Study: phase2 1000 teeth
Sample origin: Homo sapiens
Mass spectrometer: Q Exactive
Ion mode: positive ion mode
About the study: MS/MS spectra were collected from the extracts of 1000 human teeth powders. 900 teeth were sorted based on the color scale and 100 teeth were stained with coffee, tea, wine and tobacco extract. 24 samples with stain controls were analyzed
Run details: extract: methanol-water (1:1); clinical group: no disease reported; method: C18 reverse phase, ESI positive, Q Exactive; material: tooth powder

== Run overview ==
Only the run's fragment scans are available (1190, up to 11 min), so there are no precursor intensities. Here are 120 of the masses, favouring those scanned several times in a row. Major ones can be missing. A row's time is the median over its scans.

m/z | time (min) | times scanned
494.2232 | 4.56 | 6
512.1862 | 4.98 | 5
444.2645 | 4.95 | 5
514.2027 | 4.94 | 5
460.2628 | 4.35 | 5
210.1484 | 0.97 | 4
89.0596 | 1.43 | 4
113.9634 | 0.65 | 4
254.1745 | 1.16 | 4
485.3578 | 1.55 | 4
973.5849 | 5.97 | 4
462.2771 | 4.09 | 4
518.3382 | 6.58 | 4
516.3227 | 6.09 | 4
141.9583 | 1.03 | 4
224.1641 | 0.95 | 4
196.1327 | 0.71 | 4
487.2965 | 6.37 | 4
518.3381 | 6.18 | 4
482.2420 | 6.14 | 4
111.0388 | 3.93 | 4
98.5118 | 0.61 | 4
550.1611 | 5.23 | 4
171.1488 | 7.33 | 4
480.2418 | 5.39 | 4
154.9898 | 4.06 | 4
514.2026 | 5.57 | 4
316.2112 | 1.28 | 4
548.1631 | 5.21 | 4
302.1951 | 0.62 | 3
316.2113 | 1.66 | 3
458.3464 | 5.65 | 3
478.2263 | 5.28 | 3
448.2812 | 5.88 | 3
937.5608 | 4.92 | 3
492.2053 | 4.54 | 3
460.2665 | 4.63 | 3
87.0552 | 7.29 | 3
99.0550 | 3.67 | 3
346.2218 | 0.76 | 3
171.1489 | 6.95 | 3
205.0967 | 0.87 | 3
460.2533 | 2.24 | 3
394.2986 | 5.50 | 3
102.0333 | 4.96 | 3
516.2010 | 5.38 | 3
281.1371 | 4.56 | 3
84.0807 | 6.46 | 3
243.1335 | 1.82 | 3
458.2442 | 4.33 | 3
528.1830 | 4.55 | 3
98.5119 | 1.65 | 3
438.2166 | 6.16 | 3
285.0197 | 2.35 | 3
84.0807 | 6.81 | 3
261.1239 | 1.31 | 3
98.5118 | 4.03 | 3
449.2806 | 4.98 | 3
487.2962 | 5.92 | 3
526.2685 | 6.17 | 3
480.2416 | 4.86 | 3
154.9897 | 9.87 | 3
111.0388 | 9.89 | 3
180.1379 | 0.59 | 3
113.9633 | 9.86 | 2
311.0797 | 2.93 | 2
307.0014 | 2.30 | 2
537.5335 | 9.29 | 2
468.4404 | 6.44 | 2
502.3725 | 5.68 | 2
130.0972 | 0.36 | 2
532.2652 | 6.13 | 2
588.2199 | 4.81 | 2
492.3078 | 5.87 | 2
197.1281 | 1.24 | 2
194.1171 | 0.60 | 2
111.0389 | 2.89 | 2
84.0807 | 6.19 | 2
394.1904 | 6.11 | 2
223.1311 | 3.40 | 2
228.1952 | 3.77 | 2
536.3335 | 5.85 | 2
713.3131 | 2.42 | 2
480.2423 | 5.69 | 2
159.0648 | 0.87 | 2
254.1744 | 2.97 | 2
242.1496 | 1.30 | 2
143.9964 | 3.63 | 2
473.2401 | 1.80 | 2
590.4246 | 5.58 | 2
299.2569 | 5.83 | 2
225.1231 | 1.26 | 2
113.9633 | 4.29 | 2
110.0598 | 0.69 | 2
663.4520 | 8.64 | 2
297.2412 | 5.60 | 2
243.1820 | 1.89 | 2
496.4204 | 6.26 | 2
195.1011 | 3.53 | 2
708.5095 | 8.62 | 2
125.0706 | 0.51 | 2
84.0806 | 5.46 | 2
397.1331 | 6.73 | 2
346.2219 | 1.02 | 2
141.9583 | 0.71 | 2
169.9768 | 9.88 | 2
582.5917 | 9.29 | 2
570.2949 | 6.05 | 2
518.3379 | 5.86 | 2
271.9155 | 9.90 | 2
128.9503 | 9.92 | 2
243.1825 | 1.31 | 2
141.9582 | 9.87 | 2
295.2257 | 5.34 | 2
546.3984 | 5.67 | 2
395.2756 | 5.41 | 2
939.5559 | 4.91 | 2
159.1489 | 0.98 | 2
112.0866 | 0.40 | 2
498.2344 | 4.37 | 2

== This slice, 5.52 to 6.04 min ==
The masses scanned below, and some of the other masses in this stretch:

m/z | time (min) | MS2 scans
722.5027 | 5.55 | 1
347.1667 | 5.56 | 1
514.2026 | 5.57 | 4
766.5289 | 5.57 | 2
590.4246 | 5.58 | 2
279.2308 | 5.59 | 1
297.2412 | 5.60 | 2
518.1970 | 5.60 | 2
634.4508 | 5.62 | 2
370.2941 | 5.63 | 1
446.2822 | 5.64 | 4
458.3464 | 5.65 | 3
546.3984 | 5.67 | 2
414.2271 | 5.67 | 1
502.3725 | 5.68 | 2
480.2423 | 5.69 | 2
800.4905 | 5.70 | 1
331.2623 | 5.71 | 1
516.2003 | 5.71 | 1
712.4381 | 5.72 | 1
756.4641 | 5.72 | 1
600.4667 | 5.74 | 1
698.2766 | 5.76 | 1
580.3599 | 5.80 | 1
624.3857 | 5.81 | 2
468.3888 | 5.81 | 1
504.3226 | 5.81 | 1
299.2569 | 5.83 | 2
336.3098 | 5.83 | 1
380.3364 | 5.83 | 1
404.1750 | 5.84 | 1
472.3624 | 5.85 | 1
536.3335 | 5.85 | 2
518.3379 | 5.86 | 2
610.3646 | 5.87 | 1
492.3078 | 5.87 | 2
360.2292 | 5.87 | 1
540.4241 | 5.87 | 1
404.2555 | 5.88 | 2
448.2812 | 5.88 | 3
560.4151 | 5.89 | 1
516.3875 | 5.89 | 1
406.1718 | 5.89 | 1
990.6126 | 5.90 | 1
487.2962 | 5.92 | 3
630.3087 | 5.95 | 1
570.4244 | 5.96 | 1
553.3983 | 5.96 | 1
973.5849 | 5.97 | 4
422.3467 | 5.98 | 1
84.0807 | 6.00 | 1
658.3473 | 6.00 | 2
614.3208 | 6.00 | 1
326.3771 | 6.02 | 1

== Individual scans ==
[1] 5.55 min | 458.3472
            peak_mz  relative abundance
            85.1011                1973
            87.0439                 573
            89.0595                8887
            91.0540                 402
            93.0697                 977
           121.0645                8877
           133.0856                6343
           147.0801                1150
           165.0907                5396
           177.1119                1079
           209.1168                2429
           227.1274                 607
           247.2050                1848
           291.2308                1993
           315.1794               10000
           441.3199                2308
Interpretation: Ion C25H48NO6+, likely [M+NH4]+ of C25H44O6; structure open. (p = 1.00).
Possible structures for C25H44O6 [M+NH4]+ (probability):
  CCCCCCC(C)(C)c1ccc(OCCOCCOCCOCCOCCO)cc1 28%
  CCCCCCCCCc1ccc(OCCOCCOCCOCCOCCO)cc1 14%
  none of these 58%
Assigned peaks:
  m/z 85.1011 C6H13+
  m/z 87.0439 C4H7O2+
  m/z 91.0540 C7H7+
  m/z 93.0697 C7H9+
  m/z 121.0645 C8H9O+
  m/z 147.0801 C10H11O+
  m/z 165.0907 C10H13O2+
  m/z 209.1168 C12H17O3+
  m/z 227.1274 C12H19O4+
  m/z 247.2050 C17H27O+
  m/z 315.1794 C16H27O6+
  m/z 441.3199 C25H45O6+ (NH3 lost)

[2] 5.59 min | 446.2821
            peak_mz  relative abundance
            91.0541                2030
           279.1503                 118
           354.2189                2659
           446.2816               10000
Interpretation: [M]+ of C27H41ClNO2; best candidate, uncertain: Strepthonium A, CC(C)(C)CC(C)(C)c1ccc(OCCOCC[N+](C)(C)Cc2ccccc2)c(Cl)c1. (p = 0.65). Likely class: Benzene and substituted derivatives.
Possible structures for C27H41ClNO2 [M]+ (probability):
  Strepthonium A, CC(C)(C)CC(C)(C)c1ccc(OCCOCC[N+](C)(C)Cc2ccccc2)c(Cl)c1 65%
  none of these 35%
Assigned peaks:
  m/z 91.0541 C7H7+
  m/z 279.1503 C17H24ClO+
  m/z 354.2189 C20H33ClNO2+ (C7H8 lost)
  m/z 446.2816 precursor

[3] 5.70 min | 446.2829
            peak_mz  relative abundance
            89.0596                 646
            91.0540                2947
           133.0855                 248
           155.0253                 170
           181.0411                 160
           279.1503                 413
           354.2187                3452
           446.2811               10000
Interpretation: [M]+ of C27H41ClNO2; best candidate, uncertain: Strepthonium A, CC(C)(C)CC(C)(C)c1ccc(OCCOCC[N+](C)(C)Cc2ccccc2)c(Cl)c1. (p = 0.61). Likely class: Benzene and substituted derivatives.
Possible structures for C27H41ClNO2 [M]+ (probability):
  Strepthonium A, CC(C)(C)CC(C)(C)c1ccc(OCCOCC[N+](C)(C)Cc2ccccc2)c(Cl)c1 61%
  none of these 39%
Assigned peaks:
  m/z 91.0540 C7H7+
  m/z 155.0253 C8H8ClO+
  m/z 181.0411 C10H10ClO+
  m/z 279.1503 C17H24ClO+
  m/z 354.2187 C20H33ClNO2+ (C7H8 lost)
  m/z 446.2811 precursor

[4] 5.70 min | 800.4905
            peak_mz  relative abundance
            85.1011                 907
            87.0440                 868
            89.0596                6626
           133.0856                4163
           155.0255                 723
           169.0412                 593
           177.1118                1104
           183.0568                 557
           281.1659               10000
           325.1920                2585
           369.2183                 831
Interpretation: Fragments with one fitting formula: 133.0856 C6H13O3+, 89.0596 C4H9O2+, 87.0440 C4H7O2+, 85.1011 C6H13+. Formula: undetermined. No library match.

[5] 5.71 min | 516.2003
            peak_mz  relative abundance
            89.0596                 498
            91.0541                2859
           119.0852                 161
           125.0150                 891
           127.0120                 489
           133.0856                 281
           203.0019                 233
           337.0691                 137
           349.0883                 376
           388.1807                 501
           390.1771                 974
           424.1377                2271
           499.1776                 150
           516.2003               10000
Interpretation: Fragments with one fitting formula: 133.0856 C6H13O3+, 119.0852 C9H11+, 91.0541 C7H7+, 89.0596 C4H9O2+. Formula: undetermined. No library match.

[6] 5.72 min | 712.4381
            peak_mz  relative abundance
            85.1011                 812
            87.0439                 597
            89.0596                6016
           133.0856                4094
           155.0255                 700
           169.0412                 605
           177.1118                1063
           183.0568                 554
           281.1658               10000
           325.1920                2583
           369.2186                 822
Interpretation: Tentative formulas, best first: C34H67NO12P+ 0.81. Assuming C34H67NO12P+: peaks explained: 369.2186 C20H34O4P+, 325.1920 C18H30O3P+, 177.1118 C8H17O4+, 133.0856 C6H13O3+, 89.0596 C4H9O2+, 87.0439 C4H7O2+, 85.1011 C6H13+. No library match.

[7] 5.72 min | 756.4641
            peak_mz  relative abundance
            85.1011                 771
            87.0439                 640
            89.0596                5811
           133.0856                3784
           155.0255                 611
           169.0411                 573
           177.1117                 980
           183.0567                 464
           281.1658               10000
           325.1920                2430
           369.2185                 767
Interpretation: Fragments with one fitting formula: 133.0856 C6H13O3+, 89.0596 C4H9O2+, 87.0439 C4H7O2+, 85.1011 C6H13+. Tentative formulas, best first: C36H71NO13P+ 0.32. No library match.

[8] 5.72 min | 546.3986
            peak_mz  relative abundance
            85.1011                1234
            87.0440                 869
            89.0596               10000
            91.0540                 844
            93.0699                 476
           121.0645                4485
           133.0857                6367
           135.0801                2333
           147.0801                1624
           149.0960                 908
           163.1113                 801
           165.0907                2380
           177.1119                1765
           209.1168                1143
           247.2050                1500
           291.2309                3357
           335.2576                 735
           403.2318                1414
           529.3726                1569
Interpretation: [M+NH4]+ of C29H52O8; a weak lead is CCCCCCCCCc1ccc(OCCOCCOCCOCCOCCOCCOCCO)cc1 or something close to it. (p = 0.52). Likely class: Benzene and substituted derivatives.
Possible structures for C29H52O8 [M+NH4]+ (probability):
  CCCCCCCCCc1ccc(OCCOCCOCCOCCOCCOCCOCCO)cc1 22%
  CCCCCCC(C)(C)c1ccc(OCCOCCOCCOCCOCCOCCOCCO)cc1 18%
  none of these 60%
Assigned peaks:
  m/z 85.1011 C6H13+
  m/z 87.0440 C4H7O2+
  m/z 91.0540 C7H7+
  m/z 93.0699 C7H9+
  m/z 121.0645 C8H9O+
  m/z 135.0801 C9H11O+
  m/z 147.0801 C10H11O+
  m/z 149.0960 C10H13O+
  m/z 163.1113 C11H15O+
  m/z 165.0907 C10H13O2+
  m/z 209.1168 C12H17O3+
  m/z 247.2050 C17H27O+
  m/z 291.2309 C19H31O2+
  m/z 403.2318 C20H35O8+
  m/z 529.3726 C29H53O8+ (NH3 lost)

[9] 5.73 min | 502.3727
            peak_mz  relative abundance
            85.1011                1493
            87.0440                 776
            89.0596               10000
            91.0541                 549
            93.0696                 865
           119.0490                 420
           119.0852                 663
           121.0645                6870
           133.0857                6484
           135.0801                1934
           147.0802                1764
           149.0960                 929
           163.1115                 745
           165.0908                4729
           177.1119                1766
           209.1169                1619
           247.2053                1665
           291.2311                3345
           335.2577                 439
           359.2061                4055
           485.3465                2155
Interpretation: Ion C27H52NO7+, likely [M+NH4]+ of C27H48O7; structure open. (p = 1.00). Likely class: Benzene and substituted derivatives.
Possible structures for C27H48O7 [M+NH4]+ (probability):
  CCCCCCC(C)(C)c1ccc(OCCOCCOCCOCCOCCOCCO)cc1 21%
  CCCCCCCCCc1ccc(OCCOCCOCCOCCOCCOCCO)cc1 14%
  none of these 65%
Assigned peaks:
  m/z 85.1011 C6H13+
  m/z 87.0440 C4H7O2+
  m/z 91.0541 C7H7+
  m/z 93.0696 C7H9+
  m/z 119.0490 C8H7O+
  m/z 119.0852 C9H11+
  m/z 121.0645 C8H9O+
  m/z 135.0801 C9H11O+
  m/z 147.0802 C10H11O+
  m/z 149.0960 C10H13O+
  m/z 163.1115 C11H15O+
  m/z 165.0908 C10H13O2+
  m/z 209.1169 C12H17O3+
  m/z 247.2053 C17H27O+
  m/z 359.2061 C18H31O7+
  m/z 485.3465 C27H49O7+ (NH3 lost)

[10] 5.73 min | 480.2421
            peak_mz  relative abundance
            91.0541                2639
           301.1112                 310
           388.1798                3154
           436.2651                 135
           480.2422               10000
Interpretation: Tentative formulas, best first: C21H38NO11+ 0.88. Assuming C21H38NO11+: assigned ions: 388.1798 C14H30NO11+, 301.1112 C10H21O10+, 91.0541 C7H7+. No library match.

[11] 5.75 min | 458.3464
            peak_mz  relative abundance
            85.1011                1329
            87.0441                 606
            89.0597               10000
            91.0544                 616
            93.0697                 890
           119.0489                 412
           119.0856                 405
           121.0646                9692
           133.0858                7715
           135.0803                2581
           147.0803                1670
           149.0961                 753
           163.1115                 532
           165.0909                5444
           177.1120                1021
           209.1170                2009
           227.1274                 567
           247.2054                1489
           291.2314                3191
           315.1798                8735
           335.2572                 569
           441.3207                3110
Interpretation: Ion C25H48NO6+, likely [M+NH4]+ of C25H44O6; structure open. (p = 1.00). Likely class: Benzene and substituted derivatives.
Possible structures for C25H44O6 [M+NH4]+ (probability):
  CCCCCCC(C)(C)c1ccc(OCCOCCOCCOCCOCCO)cc1 28%
  CCCCCCCCCc1ccc(OCCOCCOCCOCCOCCO)cc1 14%
  none of these 58%
Assigned peaks:
  m/z 85.1011 C6H13+
  m/z 87.0441 C4H7O2+
  m/z 91.0544 C7H7+
  m/z 93.0697 C7H9+
  m/z 119.0489 C8H7O+
  m/z 119.0856 C9H11+
  m/z 121.0646 C8H9O+
  m/z 135.0803 C9H11O+
  m/z 147.0803 C10H11O+
  m/z 149.0961 C10H13O+
  m/z 163.1115 C11H15O+
  m/z 165.0909 C10H13O2+
  m/z 209.1170 C12H17O3+
  m/z 227.1274 C12H19O4+
  m/z 247.2054 C17H27O+
  m/z 315.1798 C16H27O6+
  m/z 441.3207 C25H45O6+ (NH3 lost)

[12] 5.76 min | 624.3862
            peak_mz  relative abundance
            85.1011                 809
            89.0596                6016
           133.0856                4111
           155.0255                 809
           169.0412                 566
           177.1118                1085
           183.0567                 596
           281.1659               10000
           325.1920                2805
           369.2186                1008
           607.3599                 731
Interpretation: Tentative formulas, best first: C30H59NO10P+ 0.79. Assuming C30H59NO10P+: fragments: 607.3599 C30H56O10P+, 325.1920 C18H30O3P+, 177.1118 C8H17O4+, 133.0856 C6H13O3+, 89.0596 C4H9O2+, 85.1011 C6H13+. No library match.

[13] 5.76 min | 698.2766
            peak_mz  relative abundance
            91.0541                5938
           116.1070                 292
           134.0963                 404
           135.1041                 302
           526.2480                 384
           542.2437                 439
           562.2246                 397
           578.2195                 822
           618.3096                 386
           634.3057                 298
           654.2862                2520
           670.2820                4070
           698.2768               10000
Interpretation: Mass differences fit CO to 670.2820, CO2 to 654.2862. Fragments with one fitting formula: 134.0963 C9H12N+, 91.0541 C7H7+. Tentative formulas, best first: C29H49NO16P+ 0.37. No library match.

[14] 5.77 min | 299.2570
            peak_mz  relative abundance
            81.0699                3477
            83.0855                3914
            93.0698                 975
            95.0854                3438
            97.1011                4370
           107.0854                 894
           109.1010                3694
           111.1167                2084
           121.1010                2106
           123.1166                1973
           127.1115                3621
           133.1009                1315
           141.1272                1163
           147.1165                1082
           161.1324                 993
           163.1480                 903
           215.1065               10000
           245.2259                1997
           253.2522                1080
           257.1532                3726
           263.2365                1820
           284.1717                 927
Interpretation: Ion C18H35O3+, likely [M+H]+ of C18H34O3; structure open. (p = 0.75).
Assigned peaks:
  m/z 81.0699 C6H9+
  m/z 83.0855 C6H11+
  m/z 93.0698 C7H9+
  m/z 95.0854 C7H11+
  m/z 97.1011 C7H13+
  m/z 107.0854 C8H11+
  m/z 109.1010 C8H13+
  m/z 111.1167 C8H15+
  m/z 121.1010 C9H13+
  m/z 123.1166 C9H15+
  m/z 127.1115 C8H15O+
  m/z 133.1009 C10H13+
  m/z 141.1272 C9H17O+
  m/z 147.1165 C11H15+
  m/z 161.1324 C12H17+
  m/z 163.1480 C12H19+
  m/z 245.2259 C18H29+ (3 H2O lost)
  m/z 253.2522 C17H33O+ (CH2O2 lost)
  m/z 263.2365 C18H31O+ (2 H2O lost)

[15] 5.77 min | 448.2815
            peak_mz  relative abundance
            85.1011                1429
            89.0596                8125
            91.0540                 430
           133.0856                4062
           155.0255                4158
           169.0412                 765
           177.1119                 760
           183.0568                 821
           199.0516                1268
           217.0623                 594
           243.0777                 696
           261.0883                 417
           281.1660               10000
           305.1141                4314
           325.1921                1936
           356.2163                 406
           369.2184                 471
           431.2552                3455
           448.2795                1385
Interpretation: Ion C23H43ClNO5+, likely [M+NH4]+ of C23H39ClO5; structure open. (p = 0.74).
Assigned peaks:
  m/z 85.1011 C6H13+
  m/z 91.0540 C7H7+
  m/z 155.0255 C8H8ClO+
  m/z 169.0412 C9H10ClO+
  m/z 183.0568 C10H12ClO+
  m/z 199.0516 C10H12ClO2+
  m/z 217.0623 C10H14ClO3+
  m/z 243.0777 C12H16ClO3+
  m/z 261.0883 C12H18ClO4+
  m/z 305.1141 C14H22ClO5+
  m/z 369.2184 C21H34ClO3+
  m/z 431.2552 C23H40ClO5+ (NH3 lost)
  m/z 448.2795 precursor

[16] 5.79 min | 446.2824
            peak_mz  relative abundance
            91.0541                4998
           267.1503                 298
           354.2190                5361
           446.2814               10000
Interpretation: [M]+ of C27H41ClNO2; best candidate, uncertain: Strepthonium A, CC(C)(C)CC(C)(C)c1ccc(OCCOCC[N+](C)(C)Cc2ccccc2)c(Cl)c1. (p = 0.65).
Possible structures for C27H41ClNO2 [M]+ (probability):
  Strepthonium A, CC(C)(C)CC(C)(C)c1ccc(OCCOCC[N+](C)(C)Cc2ccccc2)c(Cl)c1 65%
  none of these 35%
Assigned peaks:
  m/z 91.0541 C7H7+
  m/z 267.1503 C16H24ClO+
  m/z 354.2190 C20H33ClNO2+ (C7H8 lost)
  m/z 446.2814 precursor

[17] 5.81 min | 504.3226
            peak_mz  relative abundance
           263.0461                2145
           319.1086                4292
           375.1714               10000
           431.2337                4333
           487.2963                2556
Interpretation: [M+NH4]+ of C29H43O4P; best candidate, uncertain: CC(C)(C)c1cc2c(c(C(C)(C)C)c1)OP(=O)(O)Oc1c(cc(C(C)(C)C)cc1C(C)(C)C)C2. (p = 0.63).
Possible structures for C29H43O4P [M+NH4]+ (probability):
  CC(C)(C)c1cc2c(c(C(C)(C)C)c1)OP(=O)(O)Oc1c(cc(C(C)(C)C)cc1C(C)(C)C)C2 63%
  none of these 37%
Assigned peaks:
  m/z 263.0461 C13H12O4P+
  m/z 319.1086 C17H20O4P+
  m/z 375.1714 C21H28O4P+
  m/z 431.2337 C25H36O4P+ (C4H11N lost)
  m/z 487.2963 C29H44O4P+ (NH3 lost)

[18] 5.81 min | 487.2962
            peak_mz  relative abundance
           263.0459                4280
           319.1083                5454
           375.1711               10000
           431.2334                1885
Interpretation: [M+H]+ of C29H43O4P; best candidate, uncertain: CC(C)(C)c1cc2c(c(C(C)(C)C)c1)OP(=O)(O)Oc1c(cc(C(C)(C)C)cc1C(C)(C)C)C2. (p = 0.54). Likely class: Organic phosphoric acids and derivatives.
Possible structures for C29H43O4P [M+H]+ (probability):
  CC(C)(C)c1cc2c(c(C(C)(C)C)c1)OP(=O)(O)Oc1c(cc(C(C)(C)C)cc1C(C)(C)C)C2 54%
  CC(C)(C)c1ccc2c(C(C)(C)C)c1Cc1c(C(C)(C)C)ccc(c1C(C)(C)C)OP(=O)(O)O2 4%
  COP1(=O)Oc2c(cc(C(C)(C)C)cc2C(C)(C)C)-c2cc(C(C)(C)C)cc(C(C)(C)C)c2O1 4%
  CC(C)(C)c1cc2c(c(C(C)(C)C)c1)Cc1c(cc(C(C)(C)C)cc1C(C)(C)C)OP(=O)(O)O2 4%
  none of these 34%
Assigned peaks:
  m/z 263.0459 C13H12O4P+
  m/z 319.1083 C17H20O4P+
  m/z 375.1711 C21H28O4P+
  m/z 431.2334 C25H36O4P+ (C4H8 lost)

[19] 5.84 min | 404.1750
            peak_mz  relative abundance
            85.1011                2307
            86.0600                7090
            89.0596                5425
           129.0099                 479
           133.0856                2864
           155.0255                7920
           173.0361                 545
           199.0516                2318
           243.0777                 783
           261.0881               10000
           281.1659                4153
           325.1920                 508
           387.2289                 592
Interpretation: Fragments with one fitting formula: 133.0856 C6H13O3+, 89.0596 C4H9O2+, 86.0600 C4H8NO+, 85.1011 C6H13+. Formula: undetermined. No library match.

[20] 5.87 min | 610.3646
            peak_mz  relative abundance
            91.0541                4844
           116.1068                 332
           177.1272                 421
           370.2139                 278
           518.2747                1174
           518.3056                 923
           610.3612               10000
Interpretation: Fragments with one fitting formula: 116.1068 C6H14NO+, 91.0541 C7H7+. Formula: undetermined. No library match.

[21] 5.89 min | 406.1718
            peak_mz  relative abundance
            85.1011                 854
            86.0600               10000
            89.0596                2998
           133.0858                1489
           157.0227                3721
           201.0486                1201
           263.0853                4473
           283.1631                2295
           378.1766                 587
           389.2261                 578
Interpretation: Fragments with one fitting formula: 133.0858 C6H13O3+, 89.0596 C4H9O2+, 86.0600 C4H8NO+, 85.1011 C6H13+. Formula: undetermined. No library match.

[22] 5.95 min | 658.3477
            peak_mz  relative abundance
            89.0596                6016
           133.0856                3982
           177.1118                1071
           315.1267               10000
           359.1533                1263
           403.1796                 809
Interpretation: Fragments with one fitting formula: 133.0856 C6H13O3+, 89.0596 C4H9O2+. Formula: undetermined. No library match.

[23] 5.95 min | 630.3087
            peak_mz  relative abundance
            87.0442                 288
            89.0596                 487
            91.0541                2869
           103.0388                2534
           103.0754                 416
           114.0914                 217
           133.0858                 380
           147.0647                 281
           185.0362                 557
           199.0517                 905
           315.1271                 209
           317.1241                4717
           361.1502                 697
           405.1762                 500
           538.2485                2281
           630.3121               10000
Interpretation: Fragments with one fitting formula: 133.0858 C6H13O3+, 103.0754 C5H11O2+, 103.0388 C4H7O3+, 91.0541 C7H7+, 89.0596 C4H9O2+, 87.0442 C4H7O2+. Formula: undetermined. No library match.

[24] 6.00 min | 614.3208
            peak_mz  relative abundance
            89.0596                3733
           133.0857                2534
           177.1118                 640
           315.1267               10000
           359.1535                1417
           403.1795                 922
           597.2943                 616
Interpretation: Fragments with one fitting formula: 133.0857 C6H13O3+, 89.0596 C4H9O2+. Formula: undetermined. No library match.

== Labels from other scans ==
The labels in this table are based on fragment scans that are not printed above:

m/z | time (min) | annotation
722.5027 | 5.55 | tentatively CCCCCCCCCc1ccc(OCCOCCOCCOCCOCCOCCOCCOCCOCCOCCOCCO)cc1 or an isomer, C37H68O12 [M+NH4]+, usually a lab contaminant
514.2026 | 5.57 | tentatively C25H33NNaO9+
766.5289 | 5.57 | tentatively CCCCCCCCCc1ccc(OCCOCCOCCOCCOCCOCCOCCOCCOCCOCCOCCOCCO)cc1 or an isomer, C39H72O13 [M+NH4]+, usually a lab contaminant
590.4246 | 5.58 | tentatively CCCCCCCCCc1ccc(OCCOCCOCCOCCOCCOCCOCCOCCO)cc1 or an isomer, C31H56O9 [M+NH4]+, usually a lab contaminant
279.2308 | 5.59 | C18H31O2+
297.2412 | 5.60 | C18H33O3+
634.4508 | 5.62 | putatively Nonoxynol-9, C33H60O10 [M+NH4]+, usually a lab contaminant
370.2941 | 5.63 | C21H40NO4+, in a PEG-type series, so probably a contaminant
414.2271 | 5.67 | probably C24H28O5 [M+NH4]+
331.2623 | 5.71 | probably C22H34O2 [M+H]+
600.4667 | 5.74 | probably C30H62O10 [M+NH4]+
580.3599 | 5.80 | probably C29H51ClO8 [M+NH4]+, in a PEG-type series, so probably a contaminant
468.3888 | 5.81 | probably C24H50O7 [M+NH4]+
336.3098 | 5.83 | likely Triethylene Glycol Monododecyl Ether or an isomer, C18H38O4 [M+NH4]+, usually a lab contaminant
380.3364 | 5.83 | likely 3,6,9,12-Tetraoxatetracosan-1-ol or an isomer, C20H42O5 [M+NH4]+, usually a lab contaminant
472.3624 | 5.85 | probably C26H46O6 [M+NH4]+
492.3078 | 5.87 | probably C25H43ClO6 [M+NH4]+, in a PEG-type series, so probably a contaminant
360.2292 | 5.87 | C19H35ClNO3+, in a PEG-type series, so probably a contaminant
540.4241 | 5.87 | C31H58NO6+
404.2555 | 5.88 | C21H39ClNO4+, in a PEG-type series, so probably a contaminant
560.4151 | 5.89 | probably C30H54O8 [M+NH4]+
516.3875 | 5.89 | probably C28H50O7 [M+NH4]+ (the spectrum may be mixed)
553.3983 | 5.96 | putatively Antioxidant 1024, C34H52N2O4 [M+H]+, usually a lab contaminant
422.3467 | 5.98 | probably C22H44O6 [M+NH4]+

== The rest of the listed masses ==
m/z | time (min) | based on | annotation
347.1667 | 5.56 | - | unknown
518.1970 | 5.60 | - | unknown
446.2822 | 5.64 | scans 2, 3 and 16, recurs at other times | tentatively Strepthonium A, C27H41ClNO2 [M]+ (perhaps background, or a peak's tail)
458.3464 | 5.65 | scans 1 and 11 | probably C25H44O6 [M+NH4]+, in a PEG-type series, so probably a contaminant
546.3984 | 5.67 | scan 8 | tentatively CCCCCCCCCc1ccc(OCCOCCOCCOCCOCCOCCOCCO)cc1 or an isomer, C29H52O8 [M+NH4]+, usually a lab contaminant
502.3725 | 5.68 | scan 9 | probably C27H48O7 [M+NH4]+, in a PEG-type series, so probably a contaminant
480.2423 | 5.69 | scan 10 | unknown
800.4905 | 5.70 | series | likely an ethoxylated polymer, one of a series 44.026 Da apart in neutral mass
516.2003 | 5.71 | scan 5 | unknown
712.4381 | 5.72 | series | likely an ethoxylated polymer, one of a series 44.026 Da apart in neutral mass
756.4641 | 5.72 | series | likely an ethoxylated polymer, one of a series 44.026 Da apart in neutral mass
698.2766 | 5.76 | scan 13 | unknown
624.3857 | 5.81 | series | likely an ethoxylated polymer, one of a series 44.026 Da apart in neutral mass
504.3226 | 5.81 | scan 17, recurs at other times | tentatively CC(C)(C)c1cc2c(c(C(C)(C)C)c1)OP(=O)(O)Oc1c(cc(C(C)(C)C)cc1C(C)(C)C)C2, C29H43O4P [M+NH4]+, usually a lab contaminant (perhaps background, or a peak's tail)
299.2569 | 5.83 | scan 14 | probably C18H34O3 [M+H]+
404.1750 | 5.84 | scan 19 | unknown
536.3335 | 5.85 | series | likely an ethoxylated polymer, one of a series 44.026 Da apart in neutral mass
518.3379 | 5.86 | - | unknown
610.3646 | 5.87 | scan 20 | unknown
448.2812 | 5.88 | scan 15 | probably C23H39ClO5 [M+NH4]+, in a PEG-type series, so probably a contaminant
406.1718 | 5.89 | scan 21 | unknown
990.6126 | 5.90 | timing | probably [2M+NH4]+ of the molecule that gives 487.2962 (C29H43O4P), usually a lab contaminant
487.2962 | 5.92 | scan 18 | tentatively CC(C)(C)c1cc2c(c(C(C)(C)C)c1)OP(=O)(O)Oc1c(cc(C(C)(C)C)cc1C(C)(C)C)C2, C29H43O4P [M+H]+, usually a lab contaminant
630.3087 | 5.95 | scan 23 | unknown
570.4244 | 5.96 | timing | probably [M+NH4]+ of the molecule that gives 553.3983 (putatively Antioxidant 1024), usually a lab contaminant
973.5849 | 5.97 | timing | probably [2M+H]+ of the molecule that gives 487.2962 (C29H43O4P), usually a lab contaminant
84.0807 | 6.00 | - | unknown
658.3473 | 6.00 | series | likely an ethoxylated polymer, one of a series 44.026 Da apart in neutral mass
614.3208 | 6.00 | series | likely an ethoxylated polymer, one of a series 44.026 Da apart in neutral mass
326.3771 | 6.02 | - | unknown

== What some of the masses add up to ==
- At 5.92 min, 3 masses probably come from one molecule, tentatively CC(C)(C)c1cc2c(c(C(C)(C)C)c1)OP(=O)(O)Oc1c(cc(C(C)(C)C)cc1C(C)(C)C)C2 (C29H43O4P), usually a lab contaminant: 487.2962 [M+H]+, 973.5849 [2M+H]+ and 990.6126 [2M+NH4]+.
- At 5.96 min, 2 masses probably come from one molecule, putatively Antioxidant 1024 (C34H52N2O4), usually a lab contaminant: 553.3983 [M+H]+ and 570.4244 [M+NH4]+.